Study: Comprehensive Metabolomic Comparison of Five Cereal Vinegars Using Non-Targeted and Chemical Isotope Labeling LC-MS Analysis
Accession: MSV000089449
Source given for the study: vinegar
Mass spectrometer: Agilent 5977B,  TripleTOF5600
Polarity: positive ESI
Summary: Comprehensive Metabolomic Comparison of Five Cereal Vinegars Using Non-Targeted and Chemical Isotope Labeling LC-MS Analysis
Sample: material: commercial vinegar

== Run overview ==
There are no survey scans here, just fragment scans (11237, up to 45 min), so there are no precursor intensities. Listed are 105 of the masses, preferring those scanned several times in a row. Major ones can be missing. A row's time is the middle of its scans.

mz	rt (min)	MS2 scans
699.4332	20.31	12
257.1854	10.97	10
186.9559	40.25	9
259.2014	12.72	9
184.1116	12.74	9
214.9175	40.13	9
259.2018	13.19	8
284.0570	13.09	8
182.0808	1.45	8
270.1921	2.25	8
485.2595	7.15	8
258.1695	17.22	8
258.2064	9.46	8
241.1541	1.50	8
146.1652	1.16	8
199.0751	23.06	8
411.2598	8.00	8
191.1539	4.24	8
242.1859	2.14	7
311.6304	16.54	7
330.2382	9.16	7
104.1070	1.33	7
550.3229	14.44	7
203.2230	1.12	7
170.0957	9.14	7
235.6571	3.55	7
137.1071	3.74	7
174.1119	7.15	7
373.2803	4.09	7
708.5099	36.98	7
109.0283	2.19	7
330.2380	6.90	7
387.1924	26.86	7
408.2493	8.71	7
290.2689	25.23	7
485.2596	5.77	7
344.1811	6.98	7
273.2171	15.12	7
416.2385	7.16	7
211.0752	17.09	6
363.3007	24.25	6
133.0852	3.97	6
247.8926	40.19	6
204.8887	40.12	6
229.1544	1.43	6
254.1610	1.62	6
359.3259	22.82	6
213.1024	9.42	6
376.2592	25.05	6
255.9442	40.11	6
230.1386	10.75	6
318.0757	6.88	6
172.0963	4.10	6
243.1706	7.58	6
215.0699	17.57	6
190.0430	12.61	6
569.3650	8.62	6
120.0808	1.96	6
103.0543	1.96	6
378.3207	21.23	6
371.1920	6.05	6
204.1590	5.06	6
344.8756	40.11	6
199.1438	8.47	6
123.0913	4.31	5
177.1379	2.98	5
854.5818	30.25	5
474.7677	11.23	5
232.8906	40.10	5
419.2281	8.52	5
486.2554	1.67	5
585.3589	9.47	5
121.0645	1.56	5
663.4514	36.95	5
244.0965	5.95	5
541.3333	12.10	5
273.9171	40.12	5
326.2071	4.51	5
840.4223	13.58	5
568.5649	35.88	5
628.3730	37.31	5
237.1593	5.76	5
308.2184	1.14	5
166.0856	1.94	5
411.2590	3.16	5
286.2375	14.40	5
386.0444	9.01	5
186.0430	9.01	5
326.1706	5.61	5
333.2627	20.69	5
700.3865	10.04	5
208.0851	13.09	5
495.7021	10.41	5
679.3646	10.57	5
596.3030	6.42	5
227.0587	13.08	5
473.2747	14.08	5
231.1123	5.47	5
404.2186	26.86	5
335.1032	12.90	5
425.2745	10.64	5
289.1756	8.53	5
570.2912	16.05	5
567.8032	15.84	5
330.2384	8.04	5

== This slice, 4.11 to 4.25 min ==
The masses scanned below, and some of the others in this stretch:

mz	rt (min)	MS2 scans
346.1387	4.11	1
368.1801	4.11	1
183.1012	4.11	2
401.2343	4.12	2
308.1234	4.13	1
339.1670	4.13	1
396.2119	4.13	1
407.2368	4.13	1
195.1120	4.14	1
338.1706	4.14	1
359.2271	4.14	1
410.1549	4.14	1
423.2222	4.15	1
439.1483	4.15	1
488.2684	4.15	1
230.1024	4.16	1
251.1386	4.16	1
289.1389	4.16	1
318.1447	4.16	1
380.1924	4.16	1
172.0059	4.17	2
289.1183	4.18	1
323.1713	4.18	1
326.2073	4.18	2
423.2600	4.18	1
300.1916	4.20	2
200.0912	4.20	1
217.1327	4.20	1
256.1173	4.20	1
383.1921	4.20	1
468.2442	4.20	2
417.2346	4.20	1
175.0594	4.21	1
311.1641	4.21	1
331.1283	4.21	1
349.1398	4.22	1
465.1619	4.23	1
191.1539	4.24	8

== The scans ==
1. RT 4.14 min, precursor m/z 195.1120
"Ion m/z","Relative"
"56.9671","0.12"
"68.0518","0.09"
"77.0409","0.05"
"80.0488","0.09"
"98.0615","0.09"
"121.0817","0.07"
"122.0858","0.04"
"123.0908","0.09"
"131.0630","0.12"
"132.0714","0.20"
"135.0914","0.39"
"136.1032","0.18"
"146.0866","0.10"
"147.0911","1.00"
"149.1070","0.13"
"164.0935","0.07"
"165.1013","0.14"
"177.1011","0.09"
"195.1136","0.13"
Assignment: The ion is C10H15N2O2+. Another ion of the same compound would help confirm this.

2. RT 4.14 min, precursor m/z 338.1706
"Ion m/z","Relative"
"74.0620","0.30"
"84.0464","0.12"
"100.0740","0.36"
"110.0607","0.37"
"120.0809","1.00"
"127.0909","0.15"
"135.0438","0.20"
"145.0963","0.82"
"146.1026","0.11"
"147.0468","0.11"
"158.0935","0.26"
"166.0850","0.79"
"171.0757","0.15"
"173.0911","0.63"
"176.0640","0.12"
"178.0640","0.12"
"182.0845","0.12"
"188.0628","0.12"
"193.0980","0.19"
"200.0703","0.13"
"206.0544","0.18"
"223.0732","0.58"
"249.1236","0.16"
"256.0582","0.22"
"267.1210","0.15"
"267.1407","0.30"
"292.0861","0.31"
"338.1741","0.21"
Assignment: Tentatively Ala-Thr-Phe, CC(N)C(=O)NC(C(=O)NC(Cc1ccccc1)C(=O)O)C(C)O or a related isomer (C16H23N3O5, [M+H]+).
Candidates for C16H23N3O5 [M+H]+, with the chance of each:
- Ala-Thr-Phe, CC(N)C(=O)NC(C(=O)NC(Cc1ccccc1)C(=O)O)C(C)O (39%)
- Thr-Ala-Phe, CC(NC(=O)C(N)C(C)O)C(=O)NC(Cc1ccccc1)C(=O)O (22%)
- none of these (39%)

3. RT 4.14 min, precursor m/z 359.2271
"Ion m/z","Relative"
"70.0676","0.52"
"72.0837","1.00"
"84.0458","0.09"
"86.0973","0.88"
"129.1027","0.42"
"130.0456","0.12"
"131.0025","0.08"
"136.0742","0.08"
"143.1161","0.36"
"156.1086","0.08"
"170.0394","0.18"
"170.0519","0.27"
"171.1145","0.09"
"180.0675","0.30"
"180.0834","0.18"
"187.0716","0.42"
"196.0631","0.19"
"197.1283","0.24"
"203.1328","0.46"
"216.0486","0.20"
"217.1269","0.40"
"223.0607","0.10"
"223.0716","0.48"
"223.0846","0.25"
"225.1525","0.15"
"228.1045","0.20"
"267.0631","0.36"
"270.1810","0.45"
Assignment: Ion formula probably C16H31N4O5+. This scan alone may not settle the call. Some main peaks are unassigned, so the spectrum may be mixed.

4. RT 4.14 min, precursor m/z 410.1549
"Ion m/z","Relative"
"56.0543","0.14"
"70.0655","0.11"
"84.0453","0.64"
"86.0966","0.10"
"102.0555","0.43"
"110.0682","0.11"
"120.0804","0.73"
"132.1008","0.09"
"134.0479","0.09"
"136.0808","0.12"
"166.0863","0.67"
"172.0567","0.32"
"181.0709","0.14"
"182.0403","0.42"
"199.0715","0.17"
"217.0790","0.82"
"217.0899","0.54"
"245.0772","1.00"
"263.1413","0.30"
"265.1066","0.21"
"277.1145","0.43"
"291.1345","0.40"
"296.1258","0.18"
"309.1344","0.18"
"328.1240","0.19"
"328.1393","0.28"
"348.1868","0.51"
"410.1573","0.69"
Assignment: Ion formula probably C18H24N3O8+.
Candidates for C18H23N3O8 [M+H]+, with the chance of each:
- Glu-Asp-Phe, NC(CCC(=O)O)C(=O)NC(CC(=O)O)C(=O)NC(Cc1ccccc1)C(=O)O (17%)
- Asp-Glu-Phe, NC(CC(=O)O)C(=O)NC(CCC(=O)O)C(=O)NC(Cc1ccccc1)C(=O)O (14%)
- Phe-Glu-Asp, NC(Cc1ccccc1)C(=O)NC(CCC(=O)O)C(=O)NC(CC(=O)O)C(=O)O (5%)
- none of these (64%)

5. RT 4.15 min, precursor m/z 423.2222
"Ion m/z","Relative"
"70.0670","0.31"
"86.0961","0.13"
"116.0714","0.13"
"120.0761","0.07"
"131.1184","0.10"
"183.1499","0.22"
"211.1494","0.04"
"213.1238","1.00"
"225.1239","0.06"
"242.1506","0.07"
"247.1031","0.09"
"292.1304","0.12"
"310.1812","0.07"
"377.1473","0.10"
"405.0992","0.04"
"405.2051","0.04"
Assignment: By mass alone: 116.0714 C5H10NO2+, 86.0961 C5H12N+.

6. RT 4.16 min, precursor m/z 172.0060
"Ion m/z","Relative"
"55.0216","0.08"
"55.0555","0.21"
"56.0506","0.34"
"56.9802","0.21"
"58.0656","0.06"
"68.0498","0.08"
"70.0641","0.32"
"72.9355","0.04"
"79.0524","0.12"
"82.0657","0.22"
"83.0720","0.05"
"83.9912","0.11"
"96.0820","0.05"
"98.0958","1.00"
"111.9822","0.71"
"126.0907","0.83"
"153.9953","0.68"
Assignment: The ion is C6H6NO3S+. Some main peaks are unassigned, so the spectrum may be mixed.

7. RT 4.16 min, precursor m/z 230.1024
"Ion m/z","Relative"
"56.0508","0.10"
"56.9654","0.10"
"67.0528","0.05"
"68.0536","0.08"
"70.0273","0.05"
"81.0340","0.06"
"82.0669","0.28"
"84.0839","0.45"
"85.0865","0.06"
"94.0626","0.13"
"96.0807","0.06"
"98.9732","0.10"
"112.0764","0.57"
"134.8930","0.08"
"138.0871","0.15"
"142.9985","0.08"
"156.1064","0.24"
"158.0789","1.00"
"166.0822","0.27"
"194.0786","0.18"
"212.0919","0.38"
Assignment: The ion is C10H16NO5+. This scan alone may not settle the call.

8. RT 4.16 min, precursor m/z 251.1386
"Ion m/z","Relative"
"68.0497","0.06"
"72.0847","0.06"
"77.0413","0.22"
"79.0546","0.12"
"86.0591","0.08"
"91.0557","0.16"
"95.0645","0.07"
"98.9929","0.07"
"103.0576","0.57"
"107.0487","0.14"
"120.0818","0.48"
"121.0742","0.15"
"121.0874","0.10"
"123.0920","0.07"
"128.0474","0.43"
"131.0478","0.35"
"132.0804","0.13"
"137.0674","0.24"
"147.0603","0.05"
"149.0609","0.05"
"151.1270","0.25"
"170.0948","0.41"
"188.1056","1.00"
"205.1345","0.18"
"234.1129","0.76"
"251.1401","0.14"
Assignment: Ion formula probably C13H19N2O3+. This spectrum alone may not be enough to confirm it.
Candidates for C13H18N2O3 [M+H]+, with the chance of each:
- 2-amino-6-(phenylformamido)hexanoic acid, NC(CCCCNC(=O)c1ccccc1)C(=O)O (46%)
- none of these (54%)

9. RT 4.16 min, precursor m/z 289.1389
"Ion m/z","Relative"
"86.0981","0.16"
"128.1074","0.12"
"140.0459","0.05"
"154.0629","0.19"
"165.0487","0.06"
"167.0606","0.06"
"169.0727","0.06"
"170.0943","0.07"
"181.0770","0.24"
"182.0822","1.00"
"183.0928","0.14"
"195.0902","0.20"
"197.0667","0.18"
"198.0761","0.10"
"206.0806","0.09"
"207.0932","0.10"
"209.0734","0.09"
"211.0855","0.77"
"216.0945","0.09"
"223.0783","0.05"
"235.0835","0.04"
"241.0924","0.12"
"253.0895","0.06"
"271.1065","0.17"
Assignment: Ranked ion formulas (unconfirmed): C12H21N2O6+, score 0.19. Losses from the precursor: C3H9NO2 to 198.0761.

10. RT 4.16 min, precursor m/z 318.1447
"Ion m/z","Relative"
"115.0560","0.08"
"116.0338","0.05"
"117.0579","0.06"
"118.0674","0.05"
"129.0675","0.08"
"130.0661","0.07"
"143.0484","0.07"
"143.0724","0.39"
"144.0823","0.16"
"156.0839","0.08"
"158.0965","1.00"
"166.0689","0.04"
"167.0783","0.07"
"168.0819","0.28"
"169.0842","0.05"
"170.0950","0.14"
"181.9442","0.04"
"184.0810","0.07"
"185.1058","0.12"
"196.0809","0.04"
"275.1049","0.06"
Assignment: Assigned ions: 275.1049 C14H15N2O4+, 168.0819 C12H10N+, 158.0965 C11H12N+, 130.0661 C9H8N+. C16H20N3O4+; most likely C16H19N3O4 as [M+H]+. No structure assigned. Class: Harmala alkaloids.
Candidates for C16H19N3O4 [M+H]+, with the chance of each:
- CC1NC(C(=O)NC(CO)C(=O)O)Cc2c1[nH]c1ccccc21 (in silico) (19%)
- none of these (81%)

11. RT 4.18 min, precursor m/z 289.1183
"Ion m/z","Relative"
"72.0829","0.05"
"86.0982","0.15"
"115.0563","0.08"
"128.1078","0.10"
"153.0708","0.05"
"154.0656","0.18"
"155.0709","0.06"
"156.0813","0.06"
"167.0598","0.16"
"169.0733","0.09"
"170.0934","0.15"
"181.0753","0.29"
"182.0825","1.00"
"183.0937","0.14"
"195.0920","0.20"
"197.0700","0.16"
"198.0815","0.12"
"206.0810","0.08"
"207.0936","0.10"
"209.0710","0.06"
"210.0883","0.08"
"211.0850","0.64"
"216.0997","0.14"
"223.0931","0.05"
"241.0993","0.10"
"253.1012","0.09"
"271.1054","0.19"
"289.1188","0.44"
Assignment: C15H17N2O4+; most likely C15H16N2O4 as [M+H]+. No structure assigned.
Candidates for C15H16N2O4 [M+H]+, with the chance of each:
- OCC(O)C(O)C(O)c1nccc2c1[nH]c1ccccc12 (in silico) (15%)
- none of these (85%)

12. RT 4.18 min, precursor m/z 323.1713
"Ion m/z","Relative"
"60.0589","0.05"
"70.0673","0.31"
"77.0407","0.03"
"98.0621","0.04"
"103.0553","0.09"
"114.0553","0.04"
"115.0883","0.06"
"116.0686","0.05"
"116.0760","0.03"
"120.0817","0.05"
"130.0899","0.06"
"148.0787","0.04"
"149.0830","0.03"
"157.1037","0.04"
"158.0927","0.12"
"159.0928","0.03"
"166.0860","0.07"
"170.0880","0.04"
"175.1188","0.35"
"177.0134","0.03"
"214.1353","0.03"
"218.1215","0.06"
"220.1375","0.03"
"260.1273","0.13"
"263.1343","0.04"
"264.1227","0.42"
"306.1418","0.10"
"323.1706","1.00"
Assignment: C15H23N4O4+; most likely C15H22N4O4 as [M+H]+. No structure assigned. Class: Carboxylic acids and derivatives.
Candidates for C15H22N4O4 [M+H]+, with the chance of each:
- Monamidocin, NC(N)=NCCCC(O)C(=O)NC(Cc1ccccc1)C(=O)O (14%)
- N=C(N)NCCCC(NC(=O)CCc1ccc(O)cc1)C(=O)O (in silico) (8%)
- none of these (78%)

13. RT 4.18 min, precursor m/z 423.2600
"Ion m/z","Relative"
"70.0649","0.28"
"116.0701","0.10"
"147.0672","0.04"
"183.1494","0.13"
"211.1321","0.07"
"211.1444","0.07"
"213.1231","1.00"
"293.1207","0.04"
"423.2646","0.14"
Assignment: Fragments: 213.1231 C10H17N2O3+, 183.1494 C10H19N2O+, 116.0701 C5H10NO2+, 70.0649 C4H8N+. C21H35N4O5+; most likely C21H34N4O5 as [M+H]+. No structure assigned.
Candidates for C21H34N4O5 [M+H]+, with the chance of each:
- CC(C)CC(NC(=O)C1CCCN1)C(=O)N1CCCC1C(=O)N1CCCC1C(=O)O (in silico) (7%)
- CCC(C)C(NC(=O)C1CCCN1)C(=O)N1CCCC1C(=O)N1CCCC1C(=O)O (in silico) (6%)
- none of these (87%)

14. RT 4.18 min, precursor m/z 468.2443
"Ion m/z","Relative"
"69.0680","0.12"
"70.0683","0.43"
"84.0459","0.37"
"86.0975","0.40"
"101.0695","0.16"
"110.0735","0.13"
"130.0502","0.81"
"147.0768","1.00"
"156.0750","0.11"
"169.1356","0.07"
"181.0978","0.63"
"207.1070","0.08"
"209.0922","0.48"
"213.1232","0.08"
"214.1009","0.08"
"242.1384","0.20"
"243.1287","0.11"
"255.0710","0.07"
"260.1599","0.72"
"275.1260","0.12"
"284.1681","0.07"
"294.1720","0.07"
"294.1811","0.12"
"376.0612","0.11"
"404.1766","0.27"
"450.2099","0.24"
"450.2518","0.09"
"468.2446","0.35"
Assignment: C21H34N5O7+; most likely C21H33N5O7 as [M+H]+. No structure assigned. Class: Polypeptides.

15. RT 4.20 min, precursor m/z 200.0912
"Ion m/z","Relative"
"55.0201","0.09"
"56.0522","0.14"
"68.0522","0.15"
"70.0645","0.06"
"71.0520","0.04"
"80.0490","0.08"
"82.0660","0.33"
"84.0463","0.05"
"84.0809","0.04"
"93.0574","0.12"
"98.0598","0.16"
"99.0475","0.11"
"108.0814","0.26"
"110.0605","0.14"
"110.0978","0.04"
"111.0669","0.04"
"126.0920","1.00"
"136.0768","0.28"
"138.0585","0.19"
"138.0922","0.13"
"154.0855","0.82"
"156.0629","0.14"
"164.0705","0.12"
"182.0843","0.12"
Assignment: Assigned product ions: 154.0855 C8H12NO2+, 126.0920 C7H12NO+, 82.0660 C5H8N+. The ion is C9H14NO4+. Class: Carboxylic acids and derivatives.

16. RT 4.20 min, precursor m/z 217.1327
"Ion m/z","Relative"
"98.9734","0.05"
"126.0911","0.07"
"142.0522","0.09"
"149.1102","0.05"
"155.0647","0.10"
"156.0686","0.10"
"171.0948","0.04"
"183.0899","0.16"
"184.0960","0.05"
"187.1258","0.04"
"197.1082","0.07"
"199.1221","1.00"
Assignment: C13H17N2O+; most likely C13H16N2O as [M+H]+. No structure assigned.

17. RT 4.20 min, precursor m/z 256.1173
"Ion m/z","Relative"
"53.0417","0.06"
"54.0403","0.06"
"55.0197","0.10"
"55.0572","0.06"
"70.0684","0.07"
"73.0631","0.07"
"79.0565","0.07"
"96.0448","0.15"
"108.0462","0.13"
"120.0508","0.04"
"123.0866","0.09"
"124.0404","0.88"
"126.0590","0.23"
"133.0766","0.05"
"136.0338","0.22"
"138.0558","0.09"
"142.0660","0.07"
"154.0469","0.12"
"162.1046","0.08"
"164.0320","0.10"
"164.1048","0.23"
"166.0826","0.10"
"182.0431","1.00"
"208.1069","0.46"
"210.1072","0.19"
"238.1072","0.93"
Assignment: C12H18NO5+; most likely C12H17NO5 as [M+H]+. No structure assigned.

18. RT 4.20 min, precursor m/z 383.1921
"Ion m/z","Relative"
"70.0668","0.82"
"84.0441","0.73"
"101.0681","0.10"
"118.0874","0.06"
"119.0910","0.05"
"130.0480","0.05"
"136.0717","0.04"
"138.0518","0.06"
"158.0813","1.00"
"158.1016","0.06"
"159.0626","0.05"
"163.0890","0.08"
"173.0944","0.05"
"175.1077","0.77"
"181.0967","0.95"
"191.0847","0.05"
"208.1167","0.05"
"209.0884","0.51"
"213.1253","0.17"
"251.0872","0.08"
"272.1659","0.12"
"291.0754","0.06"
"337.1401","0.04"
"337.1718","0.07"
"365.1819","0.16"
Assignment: Fragment formulas: 181.0967 C9H13N2O2+, 175.1077 C7H15N2O3+, 158.0813 C7H12NO3+. C17H27N4O6+; most likely C17H26N4O6 as [M+H]+. No structure assigned.

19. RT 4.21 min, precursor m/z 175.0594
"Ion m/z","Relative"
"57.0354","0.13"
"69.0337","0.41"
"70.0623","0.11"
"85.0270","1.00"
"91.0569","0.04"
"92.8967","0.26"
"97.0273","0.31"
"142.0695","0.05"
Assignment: Ion formula probably C7H11O5+. This spectrum alone may not be enough to confirm it.

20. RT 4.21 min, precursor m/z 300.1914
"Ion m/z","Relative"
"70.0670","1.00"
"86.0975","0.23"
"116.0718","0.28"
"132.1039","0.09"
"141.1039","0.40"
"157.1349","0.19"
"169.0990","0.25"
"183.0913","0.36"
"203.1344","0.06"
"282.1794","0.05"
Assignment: The ion is C14H26N3O4+. This scan alone may not settle the call. Some main peaks are unassigned, so the spectrum may be mixed.

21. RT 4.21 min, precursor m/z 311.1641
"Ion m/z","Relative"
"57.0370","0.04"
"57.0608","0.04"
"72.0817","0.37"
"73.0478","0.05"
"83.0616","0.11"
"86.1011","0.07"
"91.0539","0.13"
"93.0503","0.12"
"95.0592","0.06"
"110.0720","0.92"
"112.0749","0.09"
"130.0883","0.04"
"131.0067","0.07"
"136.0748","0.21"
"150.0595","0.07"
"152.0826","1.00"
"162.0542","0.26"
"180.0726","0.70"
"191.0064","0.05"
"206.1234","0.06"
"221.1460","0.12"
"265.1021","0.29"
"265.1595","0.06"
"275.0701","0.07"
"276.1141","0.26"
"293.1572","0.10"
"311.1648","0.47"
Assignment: By mass alone: 91.0539 C7H7+, 83.0616 C4H7N2+, 72.0817 C4H10N+.

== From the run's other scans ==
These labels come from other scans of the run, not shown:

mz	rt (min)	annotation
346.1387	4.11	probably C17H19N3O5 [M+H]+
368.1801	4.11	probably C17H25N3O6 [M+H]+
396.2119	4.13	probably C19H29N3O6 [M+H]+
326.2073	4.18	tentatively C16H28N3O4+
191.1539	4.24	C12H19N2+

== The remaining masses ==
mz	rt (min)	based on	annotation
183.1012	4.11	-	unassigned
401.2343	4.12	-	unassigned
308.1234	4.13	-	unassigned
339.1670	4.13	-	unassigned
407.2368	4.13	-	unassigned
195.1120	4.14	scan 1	probably C10H15N2O2+
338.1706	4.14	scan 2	tentatively Ala-Thr-Phe or an isomer, C16H23N3O5 [M+H]+
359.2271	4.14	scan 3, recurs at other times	tentatively C16H31N4O5+ (the spectrum may be mixed) (perhaps background, or a peak's tail)
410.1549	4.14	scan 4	tentatively C18H24N3O8+
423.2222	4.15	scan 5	unassigned
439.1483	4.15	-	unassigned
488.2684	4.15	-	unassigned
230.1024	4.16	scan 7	probably C10H16NO5+
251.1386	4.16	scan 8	tentatively C13H19N2O3+
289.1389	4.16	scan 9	unassigned
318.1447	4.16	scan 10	probably C16H19N3O4 [M+H]+
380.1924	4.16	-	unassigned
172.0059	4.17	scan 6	probably C6H6NO3S+ (the spectrum may be mixed)
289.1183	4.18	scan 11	probably C15H16N2O4 [M+H]+
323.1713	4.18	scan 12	probably C15H22N4O4 [M+H]+
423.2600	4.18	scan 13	probably C21H34N4O5 [M+H]+
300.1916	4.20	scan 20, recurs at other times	probably C14H26N3O4+ (the spectrum may be mixed) (perhaps background, or a peak's tail)
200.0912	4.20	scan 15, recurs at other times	C9H14NO4+ (perhaps background, or a peak's tail)
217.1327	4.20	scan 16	probably C13H16N2O [M+H]+
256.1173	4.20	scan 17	probably C12H17NO5 [M+H]+
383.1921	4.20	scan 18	probably C17H26N4O6 [M+H]+
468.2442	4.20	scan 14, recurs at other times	probably C21H33N5O7 [M+H]+ (perhaps background, or a peak's tail)
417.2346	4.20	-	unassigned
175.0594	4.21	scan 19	tentatively C7H11O5+
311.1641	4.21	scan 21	unassigned
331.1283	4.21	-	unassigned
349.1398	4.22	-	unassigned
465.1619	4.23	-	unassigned